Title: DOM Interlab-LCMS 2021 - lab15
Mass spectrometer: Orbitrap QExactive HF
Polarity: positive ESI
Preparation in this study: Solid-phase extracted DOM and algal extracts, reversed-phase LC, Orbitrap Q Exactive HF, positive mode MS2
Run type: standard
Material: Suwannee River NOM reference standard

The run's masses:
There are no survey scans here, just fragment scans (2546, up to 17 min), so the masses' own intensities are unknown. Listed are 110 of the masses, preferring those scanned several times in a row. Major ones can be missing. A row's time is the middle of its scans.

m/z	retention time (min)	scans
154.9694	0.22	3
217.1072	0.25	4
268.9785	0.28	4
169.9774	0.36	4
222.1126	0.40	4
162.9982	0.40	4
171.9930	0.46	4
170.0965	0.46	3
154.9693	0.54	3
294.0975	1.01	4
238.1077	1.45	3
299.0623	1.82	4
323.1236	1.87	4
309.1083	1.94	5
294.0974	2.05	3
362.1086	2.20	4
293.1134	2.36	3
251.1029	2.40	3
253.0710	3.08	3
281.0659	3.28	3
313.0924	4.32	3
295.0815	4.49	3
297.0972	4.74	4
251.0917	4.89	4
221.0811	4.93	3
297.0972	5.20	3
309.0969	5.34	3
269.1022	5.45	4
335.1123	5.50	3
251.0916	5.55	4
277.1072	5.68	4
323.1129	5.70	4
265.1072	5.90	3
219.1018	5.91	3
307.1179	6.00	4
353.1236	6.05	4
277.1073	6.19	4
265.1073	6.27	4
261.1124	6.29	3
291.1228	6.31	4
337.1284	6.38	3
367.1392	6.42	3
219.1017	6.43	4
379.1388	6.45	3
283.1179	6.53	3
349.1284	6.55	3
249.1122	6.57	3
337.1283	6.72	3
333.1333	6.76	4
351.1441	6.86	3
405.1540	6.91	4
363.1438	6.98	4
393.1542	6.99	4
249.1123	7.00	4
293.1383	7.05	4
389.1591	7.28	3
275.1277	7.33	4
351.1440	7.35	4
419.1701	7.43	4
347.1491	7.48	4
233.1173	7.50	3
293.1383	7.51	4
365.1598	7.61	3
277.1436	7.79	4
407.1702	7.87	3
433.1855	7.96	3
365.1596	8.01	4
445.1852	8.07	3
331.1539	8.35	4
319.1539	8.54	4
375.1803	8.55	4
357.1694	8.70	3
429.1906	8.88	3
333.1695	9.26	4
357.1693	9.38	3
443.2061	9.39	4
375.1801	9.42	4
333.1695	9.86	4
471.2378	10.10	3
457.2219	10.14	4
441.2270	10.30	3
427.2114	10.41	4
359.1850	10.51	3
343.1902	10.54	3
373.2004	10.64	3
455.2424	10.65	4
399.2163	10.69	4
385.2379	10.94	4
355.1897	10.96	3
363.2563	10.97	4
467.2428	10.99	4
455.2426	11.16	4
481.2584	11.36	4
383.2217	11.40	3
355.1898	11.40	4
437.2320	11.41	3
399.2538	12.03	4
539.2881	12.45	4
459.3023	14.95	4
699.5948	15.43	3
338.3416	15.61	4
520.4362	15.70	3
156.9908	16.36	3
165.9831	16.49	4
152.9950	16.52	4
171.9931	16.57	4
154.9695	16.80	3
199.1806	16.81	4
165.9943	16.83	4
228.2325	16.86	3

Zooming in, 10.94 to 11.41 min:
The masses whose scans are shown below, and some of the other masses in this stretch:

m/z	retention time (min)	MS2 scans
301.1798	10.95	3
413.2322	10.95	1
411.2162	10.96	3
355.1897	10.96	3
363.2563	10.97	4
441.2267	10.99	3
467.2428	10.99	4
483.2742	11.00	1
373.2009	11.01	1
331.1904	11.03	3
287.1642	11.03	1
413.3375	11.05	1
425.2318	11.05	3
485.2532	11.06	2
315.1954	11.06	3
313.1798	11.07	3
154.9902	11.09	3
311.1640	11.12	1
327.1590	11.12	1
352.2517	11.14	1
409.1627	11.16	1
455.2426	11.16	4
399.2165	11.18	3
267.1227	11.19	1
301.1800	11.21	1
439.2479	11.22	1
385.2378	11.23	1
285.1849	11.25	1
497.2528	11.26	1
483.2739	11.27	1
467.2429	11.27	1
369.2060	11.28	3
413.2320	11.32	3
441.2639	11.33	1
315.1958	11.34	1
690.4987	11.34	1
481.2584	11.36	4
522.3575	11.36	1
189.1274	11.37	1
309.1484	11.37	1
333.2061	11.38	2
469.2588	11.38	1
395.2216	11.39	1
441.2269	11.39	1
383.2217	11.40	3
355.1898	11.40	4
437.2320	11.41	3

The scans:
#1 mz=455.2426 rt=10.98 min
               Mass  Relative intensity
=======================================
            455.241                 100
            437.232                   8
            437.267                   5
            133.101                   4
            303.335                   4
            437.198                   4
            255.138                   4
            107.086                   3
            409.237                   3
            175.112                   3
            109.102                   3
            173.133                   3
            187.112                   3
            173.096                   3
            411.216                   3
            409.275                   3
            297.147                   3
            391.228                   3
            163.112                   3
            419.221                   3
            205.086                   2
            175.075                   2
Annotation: Mass differences fit CH2O2 + H2O to 391.228. Small ions: 173.133 C13H17+, 133.101 C10H13+, 109.102 C8H13+, 107.086 C8H11+.

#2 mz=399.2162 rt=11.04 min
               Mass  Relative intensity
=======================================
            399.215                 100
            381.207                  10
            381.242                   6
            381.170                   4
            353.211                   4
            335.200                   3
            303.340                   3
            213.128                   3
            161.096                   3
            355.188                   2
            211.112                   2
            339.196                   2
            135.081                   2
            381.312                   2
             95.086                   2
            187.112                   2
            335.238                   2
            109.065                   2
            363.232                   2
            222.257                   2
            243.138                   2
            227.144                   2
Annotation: Mass differences fit H2O to 381.207, C2H4O2 to 339.196. Small ions: 109.065 C7H9O+, 95.086 C7H11+.

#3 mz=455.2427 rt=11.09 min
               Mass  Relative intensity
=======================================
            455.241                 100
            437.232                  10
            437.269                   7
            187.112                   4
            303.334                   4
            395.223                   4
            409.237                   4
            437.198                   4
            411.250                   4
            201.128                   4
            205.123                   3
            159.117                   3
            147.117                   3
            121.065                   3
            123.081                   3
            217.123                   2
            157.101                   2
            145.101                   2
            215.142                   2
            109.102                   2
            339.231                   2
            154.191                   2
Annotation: Mass differences fit C2H4O2 to 395.223. Small ions: 159.117 C12H15+, 147.117 C11H15+, 145.101 C11H13+, 123.081 C8H11O+, 121.065 C8H9O+, 109.102 C8H13+.

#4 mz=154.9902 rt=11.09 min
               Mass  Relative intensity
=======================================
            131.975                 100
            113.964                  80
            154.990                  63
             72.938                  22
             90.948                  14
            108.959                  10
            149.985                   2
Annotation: Reads as inorganic or metal-containing ion.

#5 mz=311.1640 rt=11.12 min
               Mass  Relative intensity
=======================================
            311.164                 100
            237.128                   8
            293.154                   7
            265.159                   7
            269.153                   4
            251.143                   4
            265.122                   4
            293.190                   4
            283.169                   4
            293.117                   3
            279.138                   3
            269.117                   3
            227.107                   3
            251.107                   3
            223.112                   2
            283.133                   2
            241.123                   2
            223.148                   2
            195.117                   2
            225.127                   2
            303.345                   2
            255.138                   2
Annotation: The ion is C20H23O3+.
Assigned peaks: 195.117 C15H15+; 223.112 C16H15O+ loss of C4H8O2; 223.148 C17H19+ loss of C3H4O3; 237.128 C17H17O+ loss of C3H6O2; 241.123 C16H17O2+ loss of C4H6O; 251.107 C17H15O2+ loss of C3H8O; 251.143 C18H19O+ loss of C2H4O2; 265.122 C18H17O2+ loss of C2H6O; 269.117 C17H17O3+ loss of C3H6; 293.154 C20H21O2+ loss of H2O; 311.164 C20H23O3+ precursor

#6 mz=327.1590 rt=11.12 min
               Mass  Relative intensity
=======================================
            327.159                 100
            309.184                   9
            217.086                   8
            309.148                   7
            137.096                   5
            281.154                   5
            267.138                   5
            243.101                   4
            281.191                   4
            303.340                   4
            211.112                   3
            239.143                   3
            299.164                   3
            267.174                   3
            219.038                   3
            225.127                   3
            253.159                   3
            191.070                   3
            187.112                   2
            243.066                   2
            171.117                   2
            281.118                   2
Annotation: The ion is C20H23O4+.
Assigned peaks: 137.096 C9H13O+; 171.117 C13H15+; 187.112 C13H15O+; 191.070 C11H11O3+; 211.112 C15H15O+; 217.086 C13H13O3+; 239.143 C17H19O+ loss of C3H4O3; 243.066 C14H11O4+ loss of C6H12; 253.159 C18H21O+ loss of C2H2O3; 267.138 C18H19O2+ loss of C2H4O2; 281.118 C18H17O3+ loss of C2H6O; 281.154 C19H21O2+ loss of CH2O2; 327.159 C20H23O4+ precursor

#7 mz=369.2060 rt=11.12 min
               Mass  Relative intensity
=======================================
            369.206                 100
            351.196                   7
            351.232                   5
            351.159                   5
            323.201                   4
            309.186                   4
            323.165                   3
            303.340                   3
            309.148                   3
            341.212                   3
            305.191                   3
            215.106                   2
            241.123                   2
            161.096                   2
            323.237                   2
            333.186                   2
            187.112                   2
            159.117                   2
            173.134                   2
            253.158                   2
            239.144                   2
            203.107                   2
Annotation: The ion is C23H29O4+.
Candidates for C23H30O5 [M+H-H2O]+, with the chance of each: Hyrcanogenin, CC12CCC3C(CCC4=CC(O)CCC43C=O)C1(O)CCC2C1=CC(=O)OC1 0.15; Pachygenin, CC12CCC3C(CC=C4CC(O)CCC43C=O)C1(O)CCC2C1=CC(=O)OC1 0.07; not listed 0.78
Assigned peaks: 159.117 C12H15+; 161.096 C11H13O+; 173.134 C13H17+; 187.112 C13H15O+; 203.107 C13H15O2+; 239.144 C17H19O+; 241.123 C16H17O2+; 305.191 C22H25O+ loss of CH2O2 + H2O; 309.186 C21H25O2+ loss of C2H4O2; 323.165 C21H23O3+ loss of C2H6O; 333.186 C23H25O2+ loss of 2 H2O; 341.212 C22H29O3+ loss of CO; 351.196 C23H27O3+ loss of H2O; 369.206 C23H29O4+ precursor

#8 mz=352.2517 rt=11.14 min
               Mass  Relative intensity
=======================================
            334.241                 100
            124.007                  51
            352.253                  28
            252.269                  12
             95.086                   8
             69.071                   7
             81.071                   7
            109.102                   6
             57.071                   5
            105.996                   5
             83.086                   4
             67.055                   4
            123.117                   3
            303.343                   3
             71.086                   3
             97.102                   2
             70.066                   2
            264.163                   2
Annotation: C17H38NO4S+; most likely C17H37NO4S as [M+H]+. No structure assigned. Class: Organic sulfonic acids and derivatives.
Assigned peaks: 57.071 C4H9+; 67.055 C5H7+; 69.071 C5H9+; 81.071 C6H9+; 83.086 C6H11+; 95.086 C7H11+; 105.996 C2H4NO2S+; 109.102 C8H13+; 124.007 C2H6NO3S+; 252.269 C17H34N+; 334.241 C17H36NO3S+ loss of H2O; 352.253 C17H38NO4S+ precursor

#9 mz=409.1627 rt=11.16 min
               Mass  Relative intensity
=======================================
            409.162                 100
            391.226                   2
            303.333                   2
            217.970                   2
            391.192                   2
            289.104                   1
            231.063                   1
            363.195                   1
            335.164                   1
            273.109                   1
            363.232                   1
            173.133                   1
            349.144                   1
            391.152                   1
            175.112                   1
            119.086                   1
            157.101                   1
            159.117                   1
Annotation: Ion formula probably C22H26NaO6+.

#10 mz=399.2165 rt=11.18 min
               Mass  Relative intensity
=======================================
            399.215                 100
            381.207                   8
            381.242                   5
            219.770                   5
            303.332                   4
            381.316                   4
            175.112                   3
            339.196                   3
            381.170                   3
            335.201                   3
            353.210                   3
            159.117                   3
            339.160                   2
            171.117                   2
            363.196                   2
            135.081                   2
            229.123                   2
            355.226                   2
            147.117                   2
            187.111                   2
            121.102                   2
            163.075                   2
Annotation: Mass differences fit H2O to 381.207, 2 H2O to 363.196, C2H4O2 to 339.196, CH2O2 + H2O to 335.201. Small ions: 171.117 C13H15+, 147.117 C11H15+, 121.102 C9H13+.

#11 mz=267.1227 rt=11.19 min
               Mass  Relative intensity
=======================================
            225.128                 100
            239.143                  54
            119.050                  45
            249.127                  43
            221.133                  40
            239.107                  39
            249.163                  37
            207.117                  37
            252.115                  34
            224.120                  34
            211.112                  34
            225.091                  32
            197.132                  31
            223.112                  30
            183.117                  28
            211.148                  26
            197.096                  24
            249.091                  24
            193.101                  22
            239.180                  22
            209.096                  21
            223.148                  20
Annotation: Ion formula probably C14H19O5+. This spectrum alone may not be enough to confirm it.

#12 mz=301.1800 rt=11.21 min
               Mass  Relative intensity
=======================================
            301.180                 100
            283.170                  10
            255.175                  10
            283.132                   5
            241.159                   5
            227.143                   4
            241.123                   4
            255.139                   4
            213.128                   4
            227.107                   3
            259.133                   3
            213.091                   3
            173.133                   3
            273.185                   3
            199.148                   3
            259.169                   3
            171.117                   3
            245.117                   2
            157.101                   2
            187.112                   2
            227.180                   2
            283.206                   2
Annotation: The ion is C19H25O3+.
Assigned peaks: 157.101 C12H13+; 171.117 C13H15+; 173.133 C13H17+; 187.112 C13H15O+; 199.148 C15H19+; 213.091 C14H13O2+ loss of C5H12O; 213.128 C15H17O+ loss of C4H8O2; 227.107 C15H15O2+ loss of C4H10O; 227.143 C16H19O+ loss of C3H6O2; 227.180 C17H23+ loss of C2H2O3; 241.123 C16H17O2+ loss of C3H8O; 241.159 C17H21O+ loss of C2H4O2; 255.139 C17H19O2+ loss of C2H6O; 255.175 C18H23O+ loss of CH2O2; 259.133 C16H19O3+ loss of C3H6; 273.185 C18H25O2+ loss of CO; 283.170 C19H23O2+ loss of H2O; 301.180 C19H25O3+ precursor

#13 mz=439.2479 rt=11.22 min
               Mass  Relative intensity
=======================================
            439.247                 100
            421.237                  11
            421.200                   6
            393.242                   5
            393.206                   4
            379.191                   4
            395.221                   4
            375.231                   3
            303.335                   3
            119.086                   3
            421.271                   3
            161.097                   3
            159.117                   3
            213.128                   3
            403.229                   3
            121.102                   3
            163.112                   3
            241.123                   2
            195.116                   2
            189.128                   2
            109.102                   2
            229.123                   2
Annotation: Mass differences fit 2 H2O to 403.229. Small ions: 163.112 C11H15O+, 159.117 C12H15+, 121.102 C9H13+, 119.086 C9H11+, 109.102 C8H13+.

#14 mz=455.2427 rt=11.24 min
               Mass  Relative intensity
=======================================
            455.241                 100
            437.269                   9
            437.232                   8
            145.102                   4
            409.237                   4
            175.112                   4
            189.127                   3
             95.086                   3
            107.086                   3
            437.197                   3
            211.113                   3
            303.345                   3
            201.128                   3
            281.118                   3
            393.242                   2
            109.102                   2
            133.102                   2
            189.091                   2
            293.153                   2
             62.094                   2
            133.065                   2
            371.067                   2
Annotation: Small ions: 145.102 C11H13+, 133.102 C10H13+, 109.102 C8H13+, 107.086 C8H11+, 95.086 C7H11+.

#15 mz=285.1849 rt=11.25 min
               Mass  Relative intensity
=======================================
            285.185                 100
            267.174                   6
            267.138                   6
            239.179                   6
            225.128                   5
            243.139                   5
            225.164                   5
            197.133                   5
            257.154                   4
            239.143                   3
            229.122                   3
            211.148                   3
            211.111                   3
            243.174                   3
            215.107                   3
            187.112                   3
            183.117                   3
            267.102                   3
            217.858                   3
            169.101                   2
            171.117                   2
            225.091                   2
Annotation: The ion is C19H25O2+.
Assigned peaks: 169.101 C13H13+; 171.117 C13H15+; 183.117 C14H15+; 187.112 C13H15O+ loss of C6H10O; 197.133 C15H17+ loss of C4H8O2; 215.107 C14H15O2+ loss of C5H10; 225.128 C16H17O+ loss of C3H8O; 225.164 C17H21+ loss of C2H4O2; 243.139 C16H19O2+ loss of C3H6; 285.185 C19H25O2+ precursor

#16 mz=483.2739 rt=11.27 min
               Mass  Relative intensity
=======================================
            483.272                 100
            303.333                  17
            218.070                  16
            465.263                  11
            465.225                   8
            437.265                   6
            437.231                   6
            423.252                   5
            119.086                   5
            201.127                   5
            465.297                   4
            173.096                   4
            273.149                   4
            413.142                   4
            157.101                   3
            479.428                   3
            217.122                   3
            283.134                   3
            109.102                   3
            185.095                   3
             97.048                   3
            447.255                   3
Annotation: Mass differences fit 2 H2O to 447.255. Small ions: 157.101 C12H13+, 119.086 C9H11+, 109.102 C8H13+.

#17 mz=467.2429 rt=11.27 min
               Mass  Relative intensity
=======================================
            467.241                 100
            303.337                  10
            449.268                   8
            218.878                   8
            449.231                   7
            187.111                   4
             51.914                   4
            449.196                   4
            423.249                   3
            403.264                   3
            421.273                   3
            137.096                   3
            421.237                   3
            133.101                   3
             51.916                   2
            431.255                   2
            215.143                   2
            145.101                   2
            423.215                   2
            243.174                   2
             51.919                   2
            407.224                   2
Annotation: Mass differences fit C2H4O2 to 407.224. Small ions: 145.101 C11H13+, 133.101 C10H13+.

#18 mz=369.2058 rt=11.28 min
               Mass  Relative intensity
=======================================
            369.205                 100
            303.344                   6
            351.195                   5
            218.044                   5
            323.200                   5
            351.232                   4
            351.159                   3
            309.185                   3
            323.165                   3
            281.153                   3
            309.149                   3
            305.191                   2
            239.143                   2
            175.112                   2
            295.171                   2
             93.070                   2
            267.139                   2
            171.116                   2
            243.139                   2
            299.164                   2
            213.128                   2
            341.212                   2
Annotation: Mass differences fit CO to 341.212, C2H6O to 323.165, C2H4O2 to 309.185, CH2O2 + H2O to 305.191. Small ions: 93.070 C7H9+.

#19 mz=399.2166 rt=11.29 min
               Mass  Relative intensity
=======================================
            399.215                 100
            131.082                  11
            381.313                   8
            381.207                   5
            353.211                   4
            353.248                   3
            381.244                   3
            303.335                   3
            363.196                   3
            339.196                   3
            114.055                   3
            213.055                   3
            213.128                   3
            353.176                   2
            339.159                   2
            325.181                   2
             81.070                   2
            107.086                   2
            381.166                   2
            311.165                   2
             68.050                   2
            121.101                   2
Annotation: Mass differences fit H2O to 381.207, 2 H2O to 363.196, C2H6O to 353.176. Small ions: 131.082 C5H11N2O2+, 121.101 C9H13+, 114.055 C5H8NO2+, 107.086 C8H11+, 81.070 C6H9+, 68.050 C4H6N+.

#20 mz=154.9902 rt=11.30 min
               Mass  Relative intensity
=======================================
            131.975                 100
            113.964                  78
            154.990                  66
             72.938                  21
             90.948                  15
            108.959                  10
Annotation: Reads as inorganic or metal-containing ion.

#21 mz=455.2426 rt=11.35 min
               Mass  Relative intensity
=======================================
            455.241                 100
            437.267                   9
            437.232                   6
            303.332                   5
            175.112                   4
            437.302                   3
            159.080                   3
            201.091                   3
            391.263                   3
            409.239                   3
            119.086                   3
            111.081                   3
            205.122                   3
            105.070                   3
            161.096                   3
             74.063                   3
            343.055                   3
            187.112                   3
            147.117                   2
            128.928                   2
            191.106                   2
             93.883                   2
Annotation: Mass differences fit CH2O2 to 409.239. Small ions: 147.117 C11H15+, 119.086 C9H11+, 111.081 C7H11O+, 105.070 C8H9+.

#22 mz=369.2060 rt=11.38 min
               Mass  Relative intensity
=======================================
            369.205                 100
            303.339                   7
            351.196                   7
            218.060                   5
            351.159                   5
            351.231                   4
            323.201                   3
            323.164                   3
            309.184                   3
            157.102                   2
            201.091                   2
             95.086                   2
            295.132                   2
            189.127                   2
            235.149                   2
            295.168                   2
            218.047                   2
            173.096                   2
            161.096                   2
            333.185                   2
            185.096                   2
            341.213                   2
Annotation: Mass differences fit H2O to 351.196, CO to 341.213, 2 H2O to 333.185. Small ions: 157.102 C12H13+, 95.086 C7H11+.

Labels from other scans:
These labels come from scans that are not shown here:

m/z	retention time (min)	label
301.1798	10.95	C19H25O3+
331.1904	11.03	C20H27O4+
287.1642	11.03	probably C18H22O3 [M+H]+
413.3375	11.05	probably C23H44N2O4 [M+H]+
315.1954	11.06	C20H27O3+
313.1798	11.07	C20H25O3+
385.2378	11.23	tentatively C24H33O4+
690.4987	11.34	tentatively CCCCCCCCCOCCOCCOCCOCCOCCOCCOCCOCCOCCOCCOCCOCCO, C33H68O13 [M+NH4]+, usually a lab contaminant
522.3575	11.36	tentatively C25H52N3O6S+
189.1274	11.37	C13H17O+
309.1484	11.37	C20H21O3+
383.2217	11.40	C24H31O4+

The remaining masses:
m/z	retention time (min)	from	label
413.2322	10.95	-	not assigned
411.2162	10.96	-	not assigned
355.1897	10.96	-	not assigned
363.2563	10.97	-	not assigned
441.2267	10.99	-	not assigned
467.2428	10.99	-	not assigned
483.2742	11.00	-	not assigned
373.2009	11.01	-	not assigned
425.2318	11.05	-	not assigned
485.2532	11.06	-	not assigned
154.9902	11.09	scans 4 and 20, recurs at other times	probably an inorganic or metal-containing ion (perhaps background, or a peak's tail)
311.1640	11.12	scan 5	C20H23O3+
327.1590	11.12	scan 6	C20H23O4+
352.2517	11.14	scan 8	probably C17H37NO4S [M+H]+
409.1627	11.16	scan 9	tentatively C22H26NaO6+
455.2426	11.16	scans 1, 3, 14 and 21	not assigned
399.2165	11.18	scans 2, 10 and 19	not assigned
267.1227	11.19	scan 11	tentatively C14H19O5+
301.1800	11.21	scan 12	C19H25O3+
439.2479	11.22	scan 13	not assigned
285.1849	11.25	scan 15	C19H25O2+
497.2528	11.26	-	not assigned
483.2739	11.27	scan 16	not assigned
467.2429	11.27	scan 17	not assigned
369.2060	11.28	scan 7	C23H29O4+
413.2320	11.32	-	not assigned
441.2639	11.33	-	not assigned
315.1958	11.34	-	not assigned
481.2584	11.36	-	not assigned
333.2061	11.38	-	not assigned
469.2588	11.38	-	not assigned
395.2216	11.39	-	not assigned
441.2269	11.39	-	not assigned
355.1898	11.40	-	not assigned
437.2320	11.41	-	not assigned